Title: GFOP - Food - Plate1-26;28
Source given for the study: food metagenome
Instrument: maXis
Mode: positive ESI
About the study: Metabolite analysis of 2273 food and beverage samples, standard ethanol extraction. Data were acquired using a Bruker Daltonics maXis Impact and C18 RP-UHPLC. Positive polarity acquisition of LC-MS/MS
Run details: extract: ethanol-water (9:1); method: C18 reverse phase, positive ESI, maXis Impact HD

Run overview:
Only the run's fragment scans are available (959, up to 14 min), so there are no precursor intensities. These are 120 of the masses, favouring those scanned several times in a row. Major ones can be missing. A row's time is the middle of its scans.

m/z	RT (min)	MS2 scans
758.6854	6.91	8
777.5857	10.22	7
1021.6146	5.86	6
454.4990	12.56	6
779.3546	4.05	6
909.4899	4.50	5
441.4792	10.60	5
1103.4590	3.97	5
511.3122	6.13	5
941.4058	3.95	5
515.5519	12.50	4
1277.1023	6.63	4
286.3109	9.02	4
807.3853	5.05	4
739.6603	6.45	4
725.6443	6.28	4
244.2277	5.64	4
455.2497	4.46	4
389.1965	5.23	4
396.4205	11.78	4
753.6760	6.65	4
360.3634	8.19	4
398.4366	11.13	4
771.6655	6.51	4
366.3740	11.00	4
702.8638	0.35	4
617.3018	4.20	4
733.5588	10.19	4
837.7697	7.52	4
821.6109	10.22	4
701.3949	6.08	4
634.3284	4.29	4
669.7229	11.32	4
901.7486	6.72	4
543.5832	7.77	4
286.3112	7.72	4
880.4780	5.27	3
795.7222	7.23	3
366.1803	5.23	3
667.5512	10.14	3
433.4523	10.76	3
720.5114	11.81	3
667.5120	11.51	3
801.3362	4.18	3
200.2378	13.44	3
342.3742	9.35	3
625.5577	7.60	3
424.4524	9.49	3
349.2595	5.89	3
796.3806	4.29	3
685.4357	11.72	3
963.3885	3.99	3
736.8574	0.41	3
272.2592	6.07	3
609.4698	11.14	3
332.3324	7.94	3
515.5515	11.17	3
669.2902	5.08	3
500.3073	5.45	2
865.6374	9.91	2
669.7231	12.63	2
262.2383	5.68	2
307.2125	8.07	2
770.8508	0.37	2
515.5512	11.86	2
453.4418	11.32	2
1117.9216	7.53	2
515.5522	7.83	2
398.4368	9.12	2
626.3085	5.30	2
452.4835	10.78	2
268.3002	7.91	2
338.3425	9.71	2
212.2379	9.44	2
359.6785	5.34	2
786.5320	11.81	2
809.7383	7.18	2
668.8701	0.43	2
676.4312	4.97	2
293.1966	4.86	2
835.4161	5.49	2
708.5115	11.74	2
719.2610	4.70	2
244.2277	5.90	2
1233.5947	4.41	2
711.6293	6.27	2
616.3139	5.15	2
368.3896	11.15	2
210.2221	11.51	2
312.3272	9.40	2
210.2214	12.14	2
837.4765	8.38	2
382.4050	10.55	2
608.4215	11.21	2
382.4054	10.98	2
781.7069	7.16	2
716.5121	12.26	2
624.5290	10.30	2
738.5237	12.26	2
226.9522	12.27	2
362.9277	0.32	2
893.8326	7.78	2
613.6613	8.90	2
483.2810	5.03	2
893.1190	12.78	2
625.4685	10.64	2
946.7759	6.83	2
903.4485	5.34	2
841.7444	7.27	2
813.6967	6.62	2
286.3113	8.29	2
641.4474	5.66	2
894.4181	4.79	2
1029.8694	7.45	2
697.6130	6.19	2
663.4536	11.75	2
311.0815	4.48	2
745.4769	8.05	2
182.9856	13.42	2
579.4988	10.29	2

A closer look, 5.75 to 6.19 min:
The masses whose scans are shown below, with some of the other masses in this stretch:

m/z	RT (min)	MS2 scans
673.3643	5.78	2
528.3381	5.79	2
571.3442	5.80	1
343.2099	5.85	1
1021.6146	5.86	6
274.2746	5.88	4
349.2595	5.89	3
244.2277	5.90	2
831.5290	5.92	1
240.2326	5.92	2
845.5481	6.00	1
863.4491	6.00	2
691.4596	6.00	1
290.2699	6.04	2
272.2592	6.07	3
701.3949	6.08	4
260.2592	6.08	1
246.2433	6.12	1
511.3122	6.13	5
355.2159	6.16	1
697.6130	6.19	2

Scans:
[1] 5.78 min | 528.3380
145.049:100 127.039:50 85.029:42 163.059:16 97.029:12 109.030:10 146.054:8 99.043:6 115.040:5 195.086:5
C24H46O11, [M+NH4]+, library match (level 2). SMILES C1(CO)OC(OC2C(CO)OC(OCCCCCCCCCCCC)C(O)C2O)C(O)C(O)C1O Branching and double-bond position are not determined by this spectrum.
Assigned peaks: m/z 145.049 C6H9O4+; m/z 127.039 C6H7O3+; m/z 97.029 C5H5O2+; m/z 85.029 C4H5O2+

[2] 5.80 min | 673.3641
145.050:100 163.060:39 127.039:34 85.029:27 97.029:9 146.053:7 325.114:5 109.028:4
Ion formula C30H57O16+; adduct and structure open. (p = 0.94).
Assigned peaks: m/z 325.114 C12H21O10+; m/z 163.060 C6H11O5+; m/z 145.050 C6H9O4+; m/z 127.039 C6H7O3+; m/z 109.028 C6H5O2+; m/z 97.029 C5H5O2+; m/z 85.029 C4H5O2+

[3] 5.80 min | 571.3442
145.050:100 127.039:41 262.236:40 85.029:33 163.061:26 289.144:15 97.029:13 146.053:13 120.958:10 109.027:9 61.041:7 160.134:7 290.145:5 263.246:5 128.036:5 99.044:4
Small ions: 160.134 C8H18NO2+, 145.050 C6H9O4+, 127.039 C6H7O3+, 97.029 C5H5O2+, 85.029 C4H5O2+.

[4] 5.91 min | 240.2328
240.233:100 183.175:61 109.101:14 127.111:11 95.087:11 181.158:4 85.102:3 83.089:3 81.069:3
Tentative composition C15H30NO+. (p = 0.60).
Assigned peaks: m/z 240.233 C15H30NO+ precursor; m/z 183.175 C12H23O+ (C3H7N lost); m/z 127.111 C8H15O+; m/z 109.101 C8H13+; m/z 85.102 C6H13+; m/z 81.069 C6H9+

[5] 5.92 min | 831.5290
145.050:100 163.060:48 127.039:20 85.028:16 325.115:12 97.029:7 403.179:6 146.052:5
Small ions: 127.039 C6H7O3+, 97.029 C5H5O2+, 85.028 C4H5O2+.

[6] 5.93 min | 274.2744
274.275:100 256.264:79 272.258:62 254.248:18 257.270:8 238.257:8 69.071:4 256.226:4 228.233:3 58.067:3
Likely formula C16H35NO2 ([M+H]+, ion C16H36NO2+).

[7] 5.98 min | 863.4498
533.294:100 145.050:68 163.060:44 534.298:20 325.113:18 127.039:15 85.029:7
Tentative composition C42H71O16S+. (p = 0.51).
Assigned peaks: m/z 533.294 C30H45O6S+; m/z 325.113 C12H21O10+; m/z 163.060 C6H11O5+; m/z 145.050 C6H9O4+; m/z 127.039 C6H7O3+; m/z 85.029 C4H5O2+

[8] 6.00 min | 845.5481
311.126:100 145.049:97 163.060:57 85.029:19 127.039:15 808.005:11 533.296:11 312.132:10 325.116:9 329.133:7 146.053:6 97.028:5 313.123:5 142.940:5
Small ions: 127.039 C6H7O3+, 85.029 C4H5O2+.

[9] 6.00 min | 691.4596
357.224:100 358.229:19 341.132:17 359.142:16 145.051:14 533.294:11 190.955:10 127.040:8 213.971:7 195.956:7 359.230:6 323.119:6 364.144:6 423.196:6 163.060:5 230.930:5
Small ions: 145.051 C7H5N4+, 127.040 C6H7O3+.

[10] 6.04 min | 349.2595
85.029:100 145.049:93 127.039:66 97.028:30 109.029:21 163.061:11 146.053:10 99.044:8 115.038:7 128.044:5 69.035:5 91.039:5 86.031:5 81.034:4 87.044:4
[M+H]+ of C18H36O6; a weak lead is Lauryl glucoside, CCCCCCCCCCCCOC1OC(CO)C(O)C(O)C1O or something close to it. (p = 0.61). Likely class: Fatty Acyls.
Assigned peaks: m/z 163.061 C6H11O5+; m/z 145.049 C6H9O4+; m/z 127.039 C6H7O3+; m/z 115.038 C5H7O3+; m/z 109.029 C6H5O2+; m/z 99.044 C5H7O2+; m/z 97.028 C5H5O2+; m/z 91.039 C3H7O3+; m/z 87.044 C4H7O2+; m/z 85.029 C4H5O2+; m/z 81.034 C5H5O+; m/z 69.035 C4H5O+

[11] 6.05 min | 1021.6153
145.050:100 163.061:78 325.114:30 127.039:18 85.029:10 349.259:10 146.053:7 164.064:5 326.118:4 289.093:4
This mass peaks at the same time as that of scan 1, and the two masses fit one molecule, C24H46O11, as [M+NH4]+ there and [2M+H]+ here. That would make the ion C48H93O22+.
Assigned peaks: m/z 349.259 C18H37O6+; m/z 325.114 C12H21O10+; m/z 289.093 C12H17O8+; m/z 163.061 C6H11O5+; m/z 145.050 C6H9O4+; m/z 127.039 C6H7O3+; m/z 85.029 C4H5O2+

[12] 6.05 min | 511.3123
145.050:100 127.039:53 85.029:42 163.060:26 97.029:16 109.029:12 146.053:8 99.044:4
[M+H]+ of C24H46O11; a weak lead is CCCCCCCCCCCCOC1OC(CO)C(OC2OC(CO)C(O)C(O)C2O)C(O)C1O or something close to it. (p = 0.65). Likely class: Fatty Acyls.
Structure candidates for C24H46O11 [M+H]+, most likely first: 23% CCCCCCCCCCCCOC1OC(CO)C(OC2OC(CO)C(O)C(O)C2O)C(O)C1O; 16% CCCCCCCCCCCCOC1OC(COC2OC(CO)C(O)C(O)C2O)C(O)C(O)C1O; 4% CCCCCCCCCCCCOC1OC(CO)C(O)C(O)C1OC1OC(CO)C(O)C(O)C1O; 57% something else
Assigned peaks: m/z 163.060 C6H11O5+; m/z 145.050 C6H9O4+; m/z 127.039 C6H7O3+; m/z 109.029 C6H5O2+; m/z 99.044 C5H7O2+; m/z 97.029 C5H5O2+; m/z 85.029 C4H5O2+

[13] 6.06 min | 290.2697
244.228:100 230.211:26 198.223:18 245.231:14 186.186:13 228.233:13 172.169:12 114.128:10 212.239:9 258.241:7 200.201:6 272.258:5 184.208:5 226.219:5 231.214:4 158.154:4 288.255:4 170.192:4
Tentative composition C16H36NO3+. (p = 0.81).
Assigned peaks: m/z 272.258 C16H34NO2+ (H2O lost); m/z 244.228 C14H30NO2+ (C2H6O lost); m/z 230.211 C13H28NO2+ (C3H8O lost); m/z 228.233 C14H30NO+ (C2H6O2 lost); m/z 212.239 C14H30N+ (C2H6O3 lost); m/z 200.201 C12H26NO+ (C4H10O2 lost); m/z 186.186 C11H24NO+; m/z 172.169 C10H22NO+; m/z 158.154 C9H20NO+; m/z 114.128 C7H16N+

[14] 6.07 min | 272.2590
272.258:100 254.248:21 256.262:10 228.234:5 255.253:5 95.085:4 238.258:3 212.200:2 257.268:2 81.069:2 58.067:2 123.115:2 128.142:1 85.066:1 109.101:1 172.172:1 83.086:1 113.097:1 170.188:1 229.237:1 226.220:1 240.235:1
Ion formula C16H34NO2+; adduct and structure open.

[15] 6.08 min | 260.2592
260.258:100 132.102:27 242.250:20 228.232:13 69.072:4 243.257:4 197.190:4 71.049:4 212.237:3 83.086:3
Tentative composition C15H34NO2+. (p = 0.75).
Assigned peaks: m/z 260.258 C15H34NO2+ precursor; m/z 228.232 C14H30NO+ (CH4O lost); m/z 212.237 C14H30N+ (CH4O2 lost); m/z 197.190 C13H25O+; m/z 132.102 C6H14NO2+; m/z 83.086 C6H11+; m/z 71.049 C4H7O+

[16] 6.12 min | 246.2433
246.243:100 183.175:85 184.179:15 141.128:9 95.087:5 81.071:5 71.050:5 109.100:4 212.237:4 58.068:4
Tentative composition C14H32NO2+. (p = 0.86).
Assigned peaks: m/z 246.243 C14H32NO2+ precursor; m/z 183.175 C12H23O+; m/z 95.087 C7H11+; m/z 71.050 C4H7O+

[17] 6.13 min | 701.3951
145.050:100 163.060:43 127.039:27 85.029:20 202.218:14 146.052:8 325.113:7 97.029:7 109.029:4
Tentative composition C32H61O16+. (p = 0.65).
Assigned peaks: m/z 325.113 C12H21O10+; m/z 163.060 C6H11O5+; m/z 145.050 C6H9O4+; m/z 127.039 C6H7O3+; m/z 109.029 C6H5O2+; m/z 97.029 C5H5O2+; m/z 85.029 C4H5O2+

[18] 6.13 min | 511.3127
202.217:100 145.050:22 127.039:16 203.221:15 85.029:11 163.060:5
Ion formula C24H47O11+; adduct and structure open. Some main peaks are unassigned, so the spectrum may be mixed.

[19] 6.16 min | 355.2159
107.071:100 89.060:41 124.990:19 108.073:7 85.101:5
Tentative composition C16H35O6S+. (p = 0.67).
Structure candidates for C16H34O6S [M+H]+, most likely first: 48% 2-(2-dodecoxyethoxy)ethyl hydrogen sulfate, CCCCCCCCCCCCOCCOCCOS(=O)(=O)O; 52% something else
Assigned peaks: m/z 124.990 C2H5O4S+; m/z 107.071 C4H11O3+; m/z 89.060 C4H9O2+; m/z 85.101 C6H13+

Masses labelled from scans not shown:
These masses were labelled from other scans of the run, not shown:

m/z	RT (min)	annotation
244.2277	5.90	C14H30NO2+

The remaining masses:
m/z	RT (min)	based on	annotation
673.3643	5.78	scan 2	C30H57O16+
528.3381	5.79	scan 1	putatively CCCCCCCCCCCCOC1OC(CO)C(OC2OC(CO)C(O)C(O)C2O)C(O)C1O or an isomer, C24H46O11 [M+NH4]+, usually a lab contaminant
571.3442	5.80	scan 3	unknown
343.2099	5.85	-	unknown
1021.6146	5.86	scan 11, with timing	probably [2M+H]+ of the molecule that gives 528.3381 (C24H46O11), usually a lab contaminant
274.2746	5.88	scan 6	probably C16H35NO2 [M+H]+
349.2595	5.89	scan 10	tentatively Lauryl glucoside or an isomer, C18H36O6 [M+H]+, usually a lab contaminant
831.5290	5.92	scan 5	unknown
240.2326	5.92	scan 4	tentatively C15H30NO+
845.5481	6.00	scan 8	unknown
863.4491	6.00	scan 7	tentatively C42H71O16S+
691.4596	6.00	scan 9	unknown
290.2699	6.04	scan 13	tentatively C16H36NO3+
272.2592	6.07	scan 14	probably C16H34NO2+
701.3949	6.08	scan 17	tentatively C32H61O16+
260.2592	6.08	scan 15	tentatively C15H34NO2+
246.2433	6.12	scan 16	tentatively C14H32NO2+
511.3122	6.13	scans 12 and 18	tentatively CCCCCCCCCCCCOC1OC(CO)C(OC2OC(CO)C(O)C(O)C2O)C(O)C1O or an isomer, C24H46O11 [M+H]+, usually a lab contaminant
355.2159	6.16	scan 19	tentatively C16H35O6S+
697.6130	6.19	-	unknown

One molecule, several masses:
- At 5.79 min, 2 masses probably come from one molecule, putatively CCCCCCCCCCCCOC1OC(CO)C(OC2OC(CO)C(O)C(O)C2O)C(O)C1O or an isomer (C24H46O11), usually a lab contaminant: 528.3381 [M+NH4]+ and 1021.6146 [2M+H]+.